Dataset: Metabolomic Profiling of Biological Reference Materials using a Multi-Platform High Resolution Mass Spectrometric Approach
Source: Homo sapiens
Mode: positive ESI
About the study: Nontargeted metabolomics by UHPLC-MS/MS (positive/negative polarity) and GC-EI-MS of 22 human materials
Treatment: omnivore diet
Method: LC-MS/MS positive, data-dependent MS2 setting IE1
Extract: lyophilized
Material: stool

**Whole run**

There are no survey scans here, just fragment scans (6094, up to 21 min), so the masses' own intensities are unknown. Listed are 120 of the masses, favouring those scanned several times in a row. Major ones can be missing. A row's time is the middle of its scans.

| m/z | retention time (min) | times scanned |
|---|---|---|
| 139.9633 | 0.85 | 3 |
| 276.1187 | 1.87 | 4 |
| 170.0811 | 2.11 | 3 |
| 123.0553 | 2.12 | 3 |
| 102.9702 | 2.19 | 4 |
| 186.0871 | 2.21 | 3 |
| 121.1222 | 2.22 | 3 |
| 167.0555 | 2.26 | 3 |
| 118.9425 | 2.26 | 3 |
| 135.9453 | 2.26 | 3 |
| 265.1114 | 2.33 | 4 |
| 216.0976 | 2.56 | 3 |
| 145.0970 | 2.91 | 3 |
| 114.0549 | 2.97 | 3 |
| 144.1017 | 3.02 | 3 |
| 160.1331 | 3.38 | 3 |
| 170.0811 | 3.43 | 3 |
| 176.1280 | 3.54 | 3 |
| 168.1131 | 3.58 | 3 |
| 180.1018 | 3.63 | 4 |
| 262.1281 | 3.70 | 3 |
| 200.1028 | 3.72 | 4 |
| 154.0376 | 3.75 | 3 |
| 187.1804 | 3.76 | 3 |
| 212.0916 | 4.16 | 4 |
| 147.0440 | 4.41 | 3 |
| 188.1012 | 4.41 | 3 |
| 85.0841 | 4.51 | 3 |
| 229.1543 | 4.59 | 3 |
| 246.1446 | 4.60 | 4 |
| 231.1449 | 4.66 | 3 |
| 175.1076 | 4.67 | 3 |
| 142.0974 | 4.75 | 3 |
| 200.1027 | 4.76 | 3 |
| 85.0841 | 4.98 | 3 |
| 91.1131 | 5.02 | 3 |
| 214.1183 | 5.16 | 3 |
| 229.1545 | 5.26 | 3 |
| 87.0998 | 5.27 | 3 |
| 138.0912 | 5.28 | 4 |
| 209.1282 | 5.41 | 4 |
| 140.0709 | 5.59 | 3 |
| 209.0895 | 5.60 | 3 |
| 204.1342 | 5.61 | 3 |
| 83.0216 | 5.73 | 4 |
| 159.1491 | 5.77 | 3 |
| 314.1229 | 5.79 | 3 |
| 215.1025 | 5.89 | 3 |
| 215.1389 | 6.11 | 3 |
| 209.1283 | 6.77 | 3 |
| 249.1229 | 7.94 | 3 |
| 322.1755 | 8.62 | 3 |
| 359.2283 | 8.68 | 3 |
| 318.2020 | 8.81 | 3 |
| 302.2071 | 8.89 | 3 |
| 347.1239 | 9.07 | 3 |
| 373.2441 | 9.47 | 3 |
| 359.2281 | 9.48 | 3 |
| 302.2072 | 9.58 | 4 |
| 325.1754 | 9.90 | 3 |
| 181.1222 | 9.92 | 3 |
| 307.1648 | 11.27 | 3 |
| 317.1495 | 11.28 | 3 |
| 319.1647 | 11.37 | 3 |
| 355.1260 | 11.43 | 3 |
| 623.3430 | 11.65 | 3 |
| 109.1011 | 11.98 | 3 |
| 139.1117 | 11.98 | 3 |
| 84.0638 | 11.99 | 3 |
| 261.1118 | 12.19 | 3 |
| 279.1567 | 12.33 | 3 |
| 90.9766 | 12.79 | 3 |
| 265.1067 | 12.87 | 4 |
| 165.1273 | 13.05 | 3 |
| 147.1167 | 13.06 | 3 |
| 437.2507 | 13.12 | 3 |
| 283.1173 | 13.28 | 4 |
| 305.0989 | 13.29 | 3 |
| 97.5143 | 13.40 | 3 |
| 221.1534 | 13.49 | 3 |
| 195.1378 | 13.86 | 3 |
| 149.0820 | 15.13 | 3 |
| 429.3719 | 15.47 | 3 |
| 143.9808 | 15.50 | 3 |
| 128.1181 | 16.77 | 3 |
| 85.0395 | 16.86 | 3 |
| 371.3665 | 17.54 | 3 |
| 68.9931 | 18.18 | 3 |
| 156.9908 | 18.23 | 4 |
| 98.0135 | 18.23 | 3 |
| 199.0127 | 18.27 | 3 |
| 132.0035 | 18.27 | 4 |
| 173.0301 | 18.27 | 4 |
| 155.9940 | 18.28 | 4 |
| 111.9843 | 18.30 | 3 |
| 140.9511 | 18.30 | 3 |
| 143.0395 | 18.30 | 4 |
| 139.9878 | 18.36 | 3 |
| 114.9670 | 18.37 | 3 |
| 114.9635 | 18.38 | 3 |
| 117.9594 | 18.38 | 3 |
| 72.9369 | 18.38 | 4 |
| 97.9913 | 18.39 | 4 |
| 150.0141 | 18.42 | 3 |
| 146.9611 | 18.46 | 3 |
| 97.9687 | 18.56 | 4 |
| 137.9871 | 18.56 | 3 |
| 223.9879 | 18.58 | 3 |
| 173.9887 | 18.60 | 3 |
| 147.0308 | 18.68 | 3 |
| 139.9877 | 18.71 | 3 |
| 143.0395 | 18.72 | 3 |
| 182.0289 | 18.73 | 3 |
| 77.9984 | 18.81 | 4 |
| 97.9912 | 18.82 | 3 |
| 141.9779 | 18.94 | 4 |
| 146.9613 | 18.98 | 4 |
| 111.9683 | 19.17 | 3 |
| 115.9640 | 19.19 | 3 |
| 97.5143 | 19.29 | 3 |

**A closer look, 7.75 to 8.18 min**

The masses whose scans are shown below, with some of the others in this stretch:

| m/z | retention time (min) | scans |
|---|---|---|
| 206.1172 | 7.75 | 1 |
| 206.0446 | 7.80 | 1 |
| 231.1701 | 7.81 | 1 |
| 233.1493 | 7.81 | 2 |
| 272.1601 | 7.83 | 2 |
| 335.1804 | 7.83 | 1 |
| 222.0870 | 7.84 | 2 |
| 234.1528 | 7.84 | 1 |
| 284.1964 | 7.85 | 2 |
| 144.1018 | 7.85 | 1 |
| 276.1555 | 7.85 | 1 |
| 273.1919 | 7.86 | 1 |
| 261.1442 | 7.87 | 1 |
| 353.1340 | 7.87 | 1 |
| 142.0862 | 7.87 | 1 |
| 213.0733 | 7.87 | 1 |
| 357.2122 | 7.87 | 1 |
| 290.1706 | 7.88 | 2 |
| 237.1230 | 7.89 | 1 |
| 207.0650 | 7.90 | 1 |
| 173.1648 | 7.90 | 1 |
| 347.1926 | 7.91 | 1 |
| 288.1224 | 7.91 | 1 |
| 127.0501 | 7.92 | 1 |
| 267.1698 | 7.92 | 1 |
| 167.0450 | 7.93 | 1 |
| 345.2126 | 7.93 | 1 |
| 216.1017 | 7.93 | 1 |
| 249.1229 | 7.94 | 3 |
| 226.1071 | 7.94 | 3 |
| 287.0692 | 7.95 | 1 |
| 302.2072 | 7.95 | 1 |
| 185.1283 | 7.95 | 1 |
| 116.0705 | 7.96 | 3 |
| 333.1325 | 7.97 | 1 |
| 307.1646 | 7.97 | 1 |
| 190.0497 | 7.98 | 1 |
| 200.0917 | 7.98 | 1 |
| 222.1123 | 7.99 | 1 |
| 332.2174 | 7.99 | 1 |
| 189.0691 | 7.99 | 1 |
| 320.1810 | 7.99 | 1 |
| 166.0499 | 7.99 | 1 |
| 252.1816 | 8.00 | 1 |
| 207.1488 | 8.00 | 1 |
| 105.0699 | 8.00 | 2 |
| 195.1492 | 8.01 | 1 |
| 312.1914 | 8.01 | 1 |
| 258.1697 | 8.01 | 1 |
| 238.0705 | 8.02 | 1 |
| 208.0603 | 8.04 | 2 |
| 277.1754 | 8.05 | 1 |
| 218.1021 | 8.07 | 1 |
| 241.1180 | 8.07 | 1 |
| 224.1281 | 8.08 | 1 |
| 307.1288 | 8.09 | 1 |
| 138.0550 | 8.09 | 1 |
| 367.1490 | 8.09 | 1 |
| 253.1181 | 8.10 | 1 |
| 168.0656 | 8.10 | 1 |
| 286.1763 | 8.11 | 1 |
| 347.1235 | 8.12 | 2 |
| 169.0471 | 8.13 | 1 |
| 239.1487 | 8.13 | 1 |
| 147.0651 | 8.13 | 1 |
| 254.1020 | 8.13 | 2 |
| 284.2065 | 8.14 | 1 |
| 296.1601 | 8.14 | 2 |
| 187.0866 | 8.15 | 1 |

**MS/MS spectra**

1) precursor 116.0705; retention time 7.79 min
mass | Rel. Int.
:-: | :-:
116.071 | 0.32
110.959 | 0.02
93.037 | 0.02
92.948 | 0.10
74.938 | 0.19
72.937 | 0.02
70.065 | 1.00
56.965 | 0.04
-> Composition C5H10NO2+; not identified further. May be an in-source fragment. (p = 0.99).
Peak formulas, by exact mass: 116.071 = C5H10NO2+ precursor | 70.065 = C4H8N+ (CH2O2 lost)

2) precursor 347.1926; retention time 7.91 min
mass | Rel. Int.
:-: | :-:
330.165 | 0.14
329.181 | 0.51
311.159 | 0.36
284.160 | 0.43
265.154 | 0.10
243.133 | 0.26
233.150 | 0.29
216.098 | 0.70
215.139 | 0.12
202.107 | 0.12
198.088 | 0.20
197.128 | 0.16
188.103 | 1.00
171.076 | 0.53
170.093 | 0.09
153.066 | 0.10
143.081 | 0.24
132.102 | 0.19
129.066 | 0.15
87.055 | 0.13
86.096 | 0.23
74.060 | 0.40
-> Likely formula C14H26N4O6 ([M+H]+, ion C14H27N4O6+). (p = 0.96).
Peak formulas, by exact mass: 330.165 = C14H24N3O6+ (NH3 lost) | 329.181 = C14H25N4O5+ (H2O lost) | 284.160 = C13H22N3O4+ (CH5NO2 lost) | 243.133 = C11H19N2O4+ | 233.150 = C10H21N2O4+ | 216.098 = C8H14N3O4+ | 215.139 = C10H19N2O3+ | 202.107 = C9H16NO4+ | 198.088 = C8H12N3O3+ | 197.128 = C10H17N2O2+ | 188.103 = C7H14N3O3+ | 171.076 = C7H11N2O3+ | 170.093 = C7H12N3O2+ | 153.066 = C7H9N2O2+ | 143.081 = C6H11N2O2+ | 132.102 = C6H14NO2+ | 129.066 = C5H9N2O2+ | 87.055 = C3H7N2O+ | 86.096 = C5H12N+ | 74.060 = C3H8NO+

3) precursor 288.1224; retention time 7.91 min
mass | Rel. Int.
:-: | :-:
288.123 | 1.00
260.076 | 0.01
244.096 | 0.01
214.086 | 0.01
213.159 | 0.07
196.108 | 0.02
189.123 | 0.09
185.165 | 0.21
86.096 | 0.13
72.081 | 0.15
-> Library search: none. No confident formula. By mass alone: 86.096 C5H12N+, 72.081 C4H10N+. Commonly read as 86.096 (leucine or isoleucine immonium), though other structures fit.

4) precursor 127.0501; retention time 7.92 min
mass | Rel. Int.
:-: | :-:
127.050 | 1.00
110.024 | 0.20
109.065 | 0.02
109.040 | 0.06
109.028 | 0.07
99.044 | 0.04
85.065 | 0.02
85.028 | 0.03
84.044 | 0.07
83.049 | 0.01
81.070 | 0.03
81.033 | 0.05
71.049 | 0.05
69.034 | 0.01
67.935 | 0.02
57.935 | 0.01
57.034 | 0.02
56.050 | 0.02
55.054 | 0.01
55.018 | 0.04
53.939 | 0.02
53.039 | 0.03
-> [M+H]+ of C5H6N2O2, probably Thymine, Cc1cnc(O)nc1O. (p = 0.88).
Possible structures for C5H6N2O2 [M+H]+ (probability): Thymine, Cc1cnc(O)nc1O: 0.88 | none of these: 0.12
Peak formulas, by exact mass: 127.050 = C5H7N2O2+ precursor | 110.024 = C5H4NO2+ (NH3 lost) | 109.040 = C5H5N2O+ (H2O lost) | 85.028 = C4H5O2+ (CH2N2 lost) | 84.044 = C4H6NO+ (HNCO lost) | 71.049 = C4H7O+ (CN2O lost) | 69.034 = C4H5O+ (CH2N2O lost) | 57.034 = C3H5O+ (C2H2N2O lost) | 56.050 = C3H6N+ (C2HNO2 lost) | 55.054 = C4H7+ (CN2O2 lost) | 55.018 = C3H3O+ (C2H4N2O lost) | 53.039 = C4H5+ (CH2N2O2 lost)

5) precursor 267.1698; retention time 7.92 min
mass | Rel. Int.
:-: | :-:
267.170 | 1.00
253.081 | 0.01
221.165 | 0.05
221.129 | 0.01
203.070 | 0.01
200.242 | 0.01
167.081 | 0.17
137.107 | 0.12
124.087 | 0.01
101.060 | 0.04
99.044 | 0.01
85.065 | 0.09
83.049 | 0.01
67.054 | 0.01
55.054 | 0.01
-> Likely formula C14H22N2O3 ([M+H]+, ion C14H23N2O3+). (p = 0.80).
Possible structures for C14H22N2O3 [M+H]+ (probability): Bucolome, CCCCC1C(=O)NC(=O)N(C2CCCCC2)C1=O: 0.22 | none of these: 0.78
Peak formulas, by exact mass: 267.170 = C14H23N2O3+ precursor | 221.165 = C13H21N2O+ (CH2O2 lost) | 221.129 = C12H17N2O2+ (C2H6O lost) | 167.081 = C8H11N2O2+ | 137.107 = C8H13N2+ | 101.060 = C5H9O2+ | 85.065 = C5H9O+ | 83.049 = C5H7O+ | 67.054 = C5H7+ | 55.054 = C4H7+

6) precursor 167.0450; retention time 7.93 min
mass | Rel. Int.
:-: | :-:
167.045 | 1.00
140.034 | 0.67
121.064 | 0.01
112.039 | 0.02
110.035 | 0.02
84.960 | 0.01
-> Likely formula C7H6N2O3 ([M+H]+, ion C7H7N2O3+). (p = 0.99).
Possible structures for C7H6N2O3 [M+H]+ (probability): 2-carbamoylpyridine-4-carboxylic acid, NC(=O)c1cc(C(=O)O)ccn1: 0.09 | 6-carbamoylpyridine-2-carboxylic acid, NC(=O)c1cccc(C(=O)O)n1: 0.06 | none of these: 0.85
Peak formulas, by exact mass: 167.045 = C7H7N2O3+ precursor | 140.034 = C6H6NO3+ (HCN lost)

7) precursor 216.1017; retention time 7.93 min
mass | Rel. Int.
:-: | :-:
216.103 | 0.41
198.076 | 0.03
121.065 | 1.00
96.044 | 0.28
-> Composition C13H14NO2+; not identified further. (p = 0.91).
Peak formulas, by exact mass: 216.103 = C13H14NO2+ precursor | 121.065 = C8H9O+ (C5H5NO lost) | 96.044 = C5H6NO+

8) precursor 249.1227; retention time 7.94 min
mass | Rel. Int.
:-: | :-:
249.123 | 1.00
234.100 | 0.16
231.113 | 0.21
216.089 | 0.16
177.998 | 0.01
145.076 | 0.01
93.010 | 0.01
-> Composition C13H17N2O3+; not identified further. A better scan would help confirm this. (p = 0.93).
Peak formulas, by exact mass: 249.123 = C13H17N2O3+ precursor | 234.100 = C12H14N2O3+• | 231.113 = C13H15N2O2+ (H2O lost) | 216.089 = C12H12N2O2+•

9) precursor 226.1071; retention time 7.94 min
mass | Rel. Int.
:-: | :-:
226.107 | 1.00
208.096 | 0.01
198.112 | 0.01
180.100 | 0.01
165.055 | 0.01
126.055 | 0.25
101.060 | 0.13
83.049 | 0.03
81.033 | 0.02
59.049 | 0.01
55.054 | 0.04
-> Likely formula C11H15NO4 ([M+H]+, ion C11H16NO4+). (p = 0.94).
Possible structures for C11H15NO4 [M+H]+ (probability): 5-(3-hydroxy-2-methyl-4-oxo-1-pyridinyl)pentanoic acid, Cc1c(O)c(=O)ccn1CCCCC(=O)O: 0.17 | Cc1cc(O)cc(=O)n1CCCCC(=O)O (in silico): 0.06 | none of these: 0.77
Peak formulas, by exact mass: 226.107 = C11H16NO4+ precursor | 208.096 = C11H14NO3+ (H2O lost) | 165.055 = C9H9O3+ (C2H7NO lost) | 126.055 = C6H8NO2+ | 101.060 = C5H9O2+ | 83.049 = C5H7O+ | 81.033 = C5H5O+ | 55.054 = C4H7+

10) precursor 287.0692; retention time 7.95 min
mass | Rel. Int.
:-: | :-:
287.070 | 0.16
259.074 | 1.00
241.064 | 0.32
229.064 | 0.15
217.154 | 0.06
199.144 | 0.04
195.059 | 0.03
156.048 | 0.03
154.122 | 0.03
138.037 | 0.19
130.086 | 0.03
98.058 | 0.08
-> Likely formula C11H14N2O5S ([M+H]+, ion C11H15N2O5S+). (p = 0.75).
Peak formulas, by exact mass: 287.070 = C11H15N2O5S+ precursor | 259.074 = C10H15N2O4S+ (CO lost) | 241.064 = C10H13N2O3S+ (CH2O2 lost) | 229.064 = C9H13N2O3S+ (C2H2O2 lost) | 138.037 = C7H8NS+

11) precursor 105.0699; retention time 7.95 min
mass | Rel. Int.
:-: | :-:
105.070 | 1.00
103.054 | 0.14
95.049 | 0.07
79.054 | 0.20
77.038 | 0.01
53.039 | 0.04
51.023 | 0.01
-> Composition C8H9+; not identified further. (p = 1.00).
Peak formulas, by exact mass: 105.070 = C8H9+ precursor | 79.054 = C6H7+ (C2H2 lost) | 53.039 = C4H5+ (C4H4 lost)

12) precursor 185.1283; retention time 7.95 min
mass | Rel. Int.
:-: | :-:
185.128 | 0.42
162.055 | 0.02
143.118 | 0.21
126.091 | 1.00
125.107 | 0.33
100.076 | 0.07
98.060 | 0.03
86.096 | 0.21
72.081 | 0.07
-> Composition C9H17N2O2+; not identified further. (p = 1.00).
Peak formulas, by exact mass: 185.128 = C9H17N2O2+ precursor | 143.118 = C7H15N2O+ (C2H2O lost) | 126.091 = C7H12NO+ (C2H5NO lost) | 125.107 = C7H13N2+ (C2H4O2 lost) | 100.076 = C5H10NO+ (C4H7NO lost) | 86.096 = C5H12N+ (C4H5NO2 lost) | 72.081 = C4H10N+

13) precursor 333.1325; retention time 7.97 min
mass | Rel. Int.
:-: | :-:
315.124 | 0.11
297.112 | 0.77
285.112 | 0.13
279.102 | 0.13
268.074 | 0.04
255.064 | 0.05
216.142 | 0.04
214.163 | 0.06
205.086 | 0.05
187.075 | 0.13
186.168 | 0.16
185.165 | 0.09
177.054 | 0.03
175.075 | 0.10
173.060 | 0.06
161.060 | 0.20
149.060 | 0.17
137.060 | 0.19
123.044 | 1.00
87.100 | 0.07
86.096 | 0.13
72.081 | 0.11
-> Precursor ion composition C18H21O6+; no structure assigned.
Peak formulas, by exact mass: 315.124 = C18H19O5+ (H2O lost) | 297.112 = C18H17O4+ (2 H2O lost) | 285.112 = C17H17O4+ (CH4O2 lost) | 279.102 = C18H15O3+ (3 H2O lost) | 255.064 = C15H11O4+ | 205.086 = C12H13O3+ | 187.075 = C12H11O2+ | 175.075 = C11H11O2+ | 173.060 = C11H9O2+ | 161.060 = C10H9O2+ | 149.060 = C9H9O2+ | 137.060 = C8H9O2+ | 123.044 = C7H7O2+

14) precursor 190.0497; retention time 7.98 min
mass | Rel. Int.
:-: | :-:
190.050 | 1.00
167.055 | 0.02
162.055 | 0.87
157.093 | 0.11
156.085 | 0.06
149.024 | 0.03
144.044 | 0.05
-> [M+H]+ of C10H7NO3; best candidate, uncertain: Kynurenic acid, O=C(O)c1cc(=O)c2ccccc2[nH]1. (p = 0.53).
Possible structures for C10H7NO3 [M+H]+ (probability): Kynurenic acid, O=C(O)c1cc(=O)c2ccccc2[nH]1: 0.53 | 8-hydroxy-2-quinolinecarboxylic acid, O=C(O)c1ccc2cccc(O)c2n1: 0.05 | none of these: 0.42
Peak formulas, by exact mass: 190.050 = C10H8NO3+ precursor | 162.055 = C9H8NO2+ (CO lost) | 144.044 = C9H6NO+ (CH2O2 lost)

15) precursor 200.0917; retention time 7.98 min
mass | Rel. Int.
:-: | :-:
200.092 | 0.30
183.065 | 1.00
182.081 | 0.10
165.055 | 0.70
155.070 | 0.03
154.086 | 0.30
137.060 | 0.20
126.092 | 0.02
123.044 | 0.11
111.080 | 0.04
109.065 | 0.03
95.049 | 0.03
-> Tentative composition C9H14NO4+. (p = 0.78).
Peak formulas, by exact mass: 200.092 = C9H14NO4+ precursor | 183.065 = C9H11O4+ (NH3 lost) | 182.081 = C9H12NO3+ (H2O lost) | 165.055 = C9H9O3+ (H2O + NH3 lost) | 154.086 = C8H12NO2+ (CH2O2 lost) | 137.060 = C8H9O2+ (CH5NO2 lost) | 123.044 = C7H7O2+ (C2H7NO2 lost) | 111.080 = C7H11O+ (C2H3NO3 lost)

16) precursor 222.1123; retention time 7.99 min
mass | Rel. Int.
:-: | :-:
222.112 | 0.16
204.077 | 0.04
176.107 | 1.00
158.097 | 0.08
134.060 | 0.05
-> [M+H]+ of C12H15NO3; best candidate, uncertain: 2-(2-oxopropylamino)-3-phenylpropanoic acid, CC(=O)CNC(Cc1ccccc1)C(=O)O. (p = 0.55).
Possible structures for C12H15NO3 [M+H]+ (probability): 2-(2-oxopropylamino)-3-phenylpropanoic acid, CC(=O)CNC(Cc1ccccc1)C(=O)O: 0.55 | none of these: 0.45
Peak formulas, by exact mass: 222.112 = C12H16NO3+ precursor | 176.107 = C11H14NO+ (CH2O2 lost) | 158.097 = C11H12N+ (CH2O2 + H2O lost) | 134.060 = C8H8NO+ (C4H8O2 lost)

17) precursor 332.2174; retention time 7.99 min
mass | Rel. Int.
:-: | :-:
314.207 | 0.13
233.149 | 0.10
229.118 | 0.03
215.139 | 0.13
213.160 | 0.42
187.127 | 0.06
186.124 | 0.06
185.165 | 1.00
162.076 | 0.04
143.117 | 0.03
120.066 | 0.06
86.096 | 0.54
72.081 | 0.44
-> Likely formula C15H29N3O5 ([M+H]+, ion C15H30N3O5+). (p = 0.96).
Possible structures for C15H29N3O5 [M+H]+ (probability): Leu-Val-Thr, CC(C)CC(N)C(=O)NC(C(=O)NC(C(=O)O)C(C)O)C(C)C: 0.09 | Ile-Val-Thr, CCC(C)C(N)C(=O)NC(C(=O)NC(C(=O)O)C(C)O)C(C)C: 0.03 | none of these: 0.88
Peak formulas, by exact mass: 314.207 = C15H28N3O4+ (H2O lost) | 233.149 = C10H21N2O4+ (C5H9NO lost) | 215.139 = C10H19N2O3+ | 213.160 = C11H21N2O2+ | 186.124 = C8H16N3O2+ | 185.165 = C10H21N2O+ | 120.066 = C4H10NO3+ | 86.096 = C5H12N+ | 72.081 = C4H10N+

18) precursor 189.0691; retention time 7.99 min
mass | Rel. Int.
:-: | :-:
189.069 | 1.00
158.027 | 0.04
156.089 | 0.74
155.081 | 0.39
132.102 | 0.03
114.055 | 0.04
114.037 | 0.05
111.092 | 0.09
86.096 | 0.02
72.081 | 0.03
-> Tentative composition C7H13N2O2S+. (p = 0.57).
Peak formulas, by exact mass: 189.069 = C7H13N2O2S+ precursor | 158.027 = C6H8NO2S+ (CH5N lost) | 155.081 = C7H11N2O2+ (H2S lost) | 114.055 = C5H8NO2+ (C2H5NS lost) | 114.037 = C5H8NS+ (C2H5NO2 lost) | 111.092 = C6H11N2+ (CH2O2S lost)

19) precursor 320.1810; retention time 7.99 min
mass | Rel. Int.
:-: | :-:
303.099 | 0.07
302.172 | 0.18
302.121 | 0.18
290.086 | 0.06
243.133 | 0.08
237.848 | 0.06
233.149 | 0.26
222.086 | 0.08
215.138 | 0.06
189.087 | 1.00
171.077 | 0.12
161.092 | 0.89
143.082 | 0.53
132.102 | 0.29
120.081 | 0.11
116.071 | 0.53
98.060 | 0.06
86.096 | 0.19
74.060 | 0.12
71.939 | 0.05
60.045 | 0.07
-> Likely formula C13H25N3O6 ([M+H]+, ion C13H26N3O6+). (p = 0.99). Likely class: Carboxylic acids and derivatives.
Peak formulas, by exact mass: 233.149 = C10H21N2O4+ (C3H5NO2 lost) | 189.087 = C7H13N2O4+ | 171.077 = C7H11N2O3+ | 161.092 = C6H13N2O3+ | 143.082 = C6H11N2O2+ | 132.102 = C6H14NO2+ | 120.081 = C8H10N+ | 116.071 = C5H10NO2+ | 98.060 = C5H8NO+ | 86.096 = C5H12N+ | 74.060 = C3H8NO+ | 60.045 = C2H6NO+

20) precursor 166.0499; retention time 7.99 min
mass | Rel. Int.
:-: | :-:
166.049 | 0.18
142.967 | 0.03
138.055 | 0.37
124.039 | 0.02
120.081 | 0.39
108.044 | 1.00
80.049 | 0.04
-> Likely formula C8H7NO3 ([M+H]+, ion C8H8NO3+). (p = 0.94).
Possible structures for C8H7NO3 [M+H]+ (probability): N-(1,3-benzodioxol-5-yl)formamide, O=CNc1ccc2c(c1)OCO2: 0.09 | 3-oxo-1,4-dihydropyrrolo[2,1-c][1,4]oxazine-6-carbaldehyde, O=Cc1ccc2n1CC(=O)OC2: 0.04 | 6-amino-1,3-benzodioxole-5-carbaldehyde, Nc1cc2c(cc1C=O)OCO2: 0.04 | none of these: 0.83
Peak formulas, by exact mass: 166.049 = C8H8NO3+ precursor | 138.055 = C7H8NO2+ (CO lost) | 108.044 = C6H6NO+ (C2H2O2 lost)

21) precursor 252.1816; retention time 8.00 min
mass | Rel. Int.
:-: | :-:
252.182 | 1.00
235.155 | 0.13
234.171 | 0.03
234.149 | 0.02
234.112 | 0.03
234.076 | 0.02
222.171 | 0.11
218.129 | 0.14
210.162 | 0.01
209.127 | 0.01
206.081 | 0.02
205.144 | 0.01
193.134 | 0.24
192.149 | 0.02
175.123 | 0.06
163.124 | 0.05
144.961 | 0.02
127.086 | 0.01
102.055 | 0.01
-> Tentative composition C12H22N5O+. (p = 0.68).
Possible structures for C12H21N5O [M+H]+ (probability): Arglecin, CC(C)Cc1ncc(CCCNC(=N)N)[nH]c1=O: 0.26 | CC(C)C1C(=O)C(CCCNC(=N)N)=NC=C1N: 0.13 | none of these: 0.61
Peak formulas, by exact mass: 252.182 = C12H22N5O+ precursor | 235.155 = C12H19N4O+ (NH3 lost) | 234.171 = C12H20N5+ (H2O lost) | 222.171 = C11H20N5+ (CH2O lost) | 193.134 = C11H17N2O+ (CH5N3 lost) | 192.149 = C11H18N3+ (CH4N2O lost) | 175.123 = C11H15N2+ (CH7N3O lost) | 163.124 = C10H15N2+ (C2H7N3O lost)

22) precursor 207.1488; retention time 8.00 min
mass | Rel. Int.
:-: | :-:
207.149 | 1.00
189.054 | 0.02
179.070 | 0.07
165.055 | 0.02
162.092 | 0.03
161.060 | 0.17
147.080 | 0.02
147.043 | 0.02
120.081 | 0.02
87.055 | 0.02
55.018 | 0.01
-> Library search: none. No confident formula. Neutral losses: C2H7N to 162.092. By mass alone: 120.081 C8H10N+, 87.055 C3H7N2O+, 55.018 C3H3O+.

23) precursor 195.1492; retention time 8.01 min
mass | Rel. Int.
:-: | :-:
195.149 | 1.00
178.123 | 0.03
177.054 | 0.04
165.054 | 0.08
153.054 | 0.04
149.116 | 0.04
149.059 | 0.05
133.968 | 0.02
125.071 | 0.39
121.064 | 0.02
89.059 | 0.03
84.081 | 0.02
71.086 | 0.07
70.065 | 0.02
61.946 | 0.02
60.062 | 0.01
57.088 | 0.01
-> Composition C11H19N2O+; not identified further. (p = 0.94).
Peak formulas, by exact mass: 195.149 = C11H19N2O+ precursor | 178.123 = C11H16NO+ (NH3 lost) | 125.071 = C6H9N2O+ (C5H10 lost) | 121.064 = C8H9O+ (C3H10N2 lost) | 84.081 = C5H10N+ | 71.086 = C5H11+ | 70.065 = C4H8N+

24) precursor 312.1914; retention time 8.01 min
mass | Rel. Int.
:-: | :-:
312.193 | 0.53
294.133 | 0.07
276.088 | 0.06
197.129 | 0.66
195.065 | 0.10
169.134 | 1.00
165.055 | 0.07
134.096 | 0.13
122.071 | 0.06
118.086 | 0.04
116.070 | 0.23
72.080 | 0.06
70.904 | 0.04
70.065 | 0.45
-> Tentatively Pro-Val-Pro, CC(C)C(NC(=O)C1CCCN1)C(=O)N1CCCC1C(=O)O or a related isomer (C15H25N3O4, [M+H]+). (p = 0.59).
Peak formulas, by exact mass: 312.193 = C15H26N3O4+ precursor | 197.129 = C10H17N2O2+ | 195.065 = C10H11O4+ | 169.134 = C9H17N2O+ | 165.055 = C9H9O3+ | 134.096 = C9H12N+ | 122.071 = C6H8N3+ | 118.086 = C5H12NO2+ | 116.070 = C5H10NO2+ | 72.080 = C4H10N+ | 70.065 = C4H8N+

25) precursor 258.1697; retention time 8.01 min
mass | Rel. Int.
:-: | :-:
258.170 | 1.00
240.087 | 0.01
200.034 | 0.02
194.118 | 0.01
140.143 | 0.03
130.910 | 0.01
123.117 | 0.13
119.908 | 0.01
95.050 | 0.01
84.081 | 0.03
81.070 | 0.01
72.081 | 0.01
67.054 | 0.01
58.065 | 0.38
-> Likely formula C13H23NO4 ([M+H]+, ion C13H24NO4+). (p = 0.99).
Possible structures for C13H23NO4 [M+H]+ (probability): 4-oxo-4-(2,2,6,6-tetramethylpiperidin-4-yl)oxybutanoic acid, CC1(C)CC(OC(=O)CCC(=O)O)CC(C)(C)N1: 0.39 | COC(=O)CC(=O)OC1CC(C)(C)NC(C)(C)C1: 0.07 | none of these: 0.54
Peak formulas, by exact mass: 258.170 = C13H24NO4+ precursor | 140.143 = C9H18N+ | 123.117 = C9H15+ | 84.081 = C5H10N+ | 58.065 = C3H8N+

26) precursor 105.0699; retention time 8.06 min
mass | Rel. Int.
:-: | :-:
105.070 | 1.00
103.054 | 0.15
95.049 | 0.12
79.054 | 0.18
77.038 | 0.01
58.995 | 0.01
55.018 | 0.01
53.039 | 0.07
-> Composition C8H9+; not identified further.

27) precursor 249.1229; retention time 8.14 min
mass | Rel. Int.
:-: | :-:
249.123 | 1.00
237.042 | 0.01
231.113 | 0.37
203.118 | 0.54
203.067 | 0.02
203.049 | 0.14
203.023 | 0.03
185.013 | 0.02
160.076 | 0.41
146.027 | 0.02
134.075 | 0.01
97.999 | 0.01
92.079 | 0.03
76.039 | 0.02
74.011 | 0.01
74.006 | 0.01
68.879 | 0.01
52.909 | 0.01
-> Likely formula C13H16N2O3 ([M+H]+, ion C13H17N2O3+). (p = 0.81).
Peak formulas, by exact mass: 249.123 = C13H17N2O3+ precursor | 231.113 = C13H15N2O2+ (H2O lost) | 203.118 = C12H15N2O+ (CH2O2 lost) | 160.076 = C10H10NO+ (C3H7NO2 lost)

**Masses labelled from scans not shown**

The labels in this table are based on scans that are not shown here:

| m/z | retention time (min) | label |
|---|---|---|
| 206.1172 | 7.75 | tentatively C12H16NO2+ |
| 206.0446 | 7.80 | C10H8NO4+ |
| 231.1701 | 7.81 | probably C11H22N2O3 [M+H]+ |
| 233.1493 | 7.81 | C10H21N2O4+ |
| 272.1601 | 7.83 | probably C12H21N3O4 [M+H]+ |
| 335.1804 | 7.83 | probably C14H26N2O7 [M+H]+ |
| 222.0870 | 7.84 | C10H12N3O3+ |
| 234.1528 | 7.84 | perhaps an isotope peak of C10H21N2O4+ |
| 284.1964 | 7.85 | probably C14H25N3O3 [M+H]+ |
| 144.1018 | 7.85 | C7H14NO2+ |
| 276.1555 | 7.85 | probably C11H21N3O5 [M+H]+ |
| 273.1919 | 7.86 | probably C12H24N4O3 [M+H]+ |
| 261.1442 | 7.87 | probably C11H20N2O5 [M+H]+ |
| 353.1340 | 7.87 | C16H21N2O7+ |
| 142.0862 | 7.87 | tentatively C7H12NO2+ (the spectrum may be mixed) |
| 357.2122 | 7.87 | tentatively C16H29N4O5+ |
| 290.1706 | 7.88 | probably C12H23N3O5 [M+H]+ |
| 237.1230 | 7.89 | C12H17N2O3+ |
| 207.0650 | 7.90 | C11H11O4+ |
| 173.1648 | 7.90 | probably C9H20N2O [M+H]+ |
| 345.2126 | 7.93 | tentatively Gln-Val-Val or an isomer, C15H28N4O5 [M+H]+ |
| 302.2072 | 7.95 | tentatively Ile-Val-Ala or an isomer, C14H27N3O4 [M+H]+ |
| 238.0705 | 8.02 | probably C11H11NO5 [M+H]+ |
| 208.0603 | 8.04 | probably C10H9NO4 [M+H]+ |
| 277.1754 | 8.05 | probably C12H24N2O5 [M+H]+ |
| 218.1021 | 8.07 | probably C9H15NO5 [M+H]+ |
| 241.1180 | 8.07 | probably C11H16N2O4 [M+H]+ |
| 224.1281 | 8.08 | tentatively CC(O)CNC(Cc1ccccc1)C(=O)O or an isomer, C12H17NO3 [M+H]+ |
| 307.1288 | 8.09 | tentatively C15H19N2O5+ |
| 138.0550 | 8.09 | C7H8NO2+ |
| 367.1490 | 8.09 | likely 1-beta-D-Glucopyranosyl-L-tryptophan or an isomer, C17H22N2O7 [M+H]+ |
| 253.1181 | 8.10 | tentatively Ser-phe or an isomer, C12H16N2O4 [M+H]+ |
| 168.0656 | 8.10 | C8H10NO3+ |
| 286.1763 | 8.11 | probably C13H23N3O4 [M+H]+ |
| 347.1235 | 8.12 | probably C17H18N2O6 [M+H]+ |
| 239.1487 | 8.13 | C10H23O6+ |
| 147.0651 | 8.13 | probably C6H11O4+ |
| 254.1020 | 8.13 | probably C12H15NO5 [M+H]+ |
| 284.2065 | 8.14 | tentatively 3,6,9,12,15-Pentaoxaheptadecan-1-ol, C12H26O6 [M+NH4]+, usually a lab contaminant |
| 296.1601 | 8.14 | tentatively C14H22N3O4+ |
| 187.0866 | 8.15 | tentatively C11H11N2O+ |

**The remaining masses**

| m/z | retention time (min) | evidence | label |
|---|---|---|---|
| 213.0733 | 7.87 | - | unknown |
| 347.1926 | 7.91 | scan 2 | probably C14H26N4O6 [M+H]+ |
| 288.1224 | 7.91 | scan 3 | unknown |
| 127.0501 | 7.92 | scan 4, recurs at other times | likely Thymine, C5H6N2O2 [M+H]+ (perhaps background, or a peak's tail) |
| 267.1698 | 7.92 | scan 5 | probably C14H22N2O3 [M+H]+ |
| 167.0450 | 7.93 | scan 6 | probably C7H6N2O3 [M+H]+ |
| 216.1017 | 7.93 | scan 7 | C13H14NO2+ |
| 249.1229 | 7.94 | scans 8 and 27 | probably C13H16N2O3 [M+H]+ |
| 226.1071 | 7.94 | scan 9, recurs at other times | probably C11H15NO4 [M+H]+ (perhaps background, or a peak's tail) |
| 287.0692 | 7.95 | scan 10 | probably C11H14N2O5S [M+H]+ |
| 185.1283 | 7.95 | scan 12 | C9H17N2O2+ |
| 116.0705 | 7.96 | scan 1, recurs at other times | C5H10NO2+ (perhaps background, or a peak's tail) |
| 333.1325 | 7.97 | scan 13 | C18H21O6+ |
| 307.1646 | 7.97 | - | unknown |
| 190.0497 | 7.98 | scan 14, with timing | tentatively Kynurenic acid, C10H7NO3 [M+H]+, though it may just be [M+H-H2O]+ of the molecule that gives 208.0603 (C10H9NO4) |
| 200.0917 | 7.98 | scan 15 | tentatively C9H14NO4+ |
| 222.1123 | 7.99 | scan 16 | tentatively 2-(2-oxopropylamino)-3-phenylpropanoic acid, C12H15NO3 [M+H]+ |
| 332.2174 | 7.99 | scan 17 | probably C15H29N3O5 [M+H]+ |
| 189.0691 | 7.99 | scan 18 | tentatively C7H13N2O2S+ |
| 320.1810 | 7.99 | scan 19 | probably C13H25N3O6 [M+H]+ |
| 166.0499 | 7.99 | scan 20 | probably C8H7NO3 [M+H]+ |
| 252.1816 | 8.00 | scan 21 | tentatively C12H22N5O+ |
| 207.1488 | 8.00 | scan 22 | unknown |
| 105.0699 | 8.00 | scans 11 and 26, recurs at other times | C8H9+ (perhaps background, or a peak's tail) |
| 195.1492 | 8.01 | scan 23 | C11H19N2O+ |
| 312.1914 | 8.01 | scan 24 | tentatively Pro-Val-Pro or an isomer, C15H25N3O4 [M+H]+ |
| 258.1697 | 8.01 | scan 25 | probably C13H23NO4 [M+H]+ |
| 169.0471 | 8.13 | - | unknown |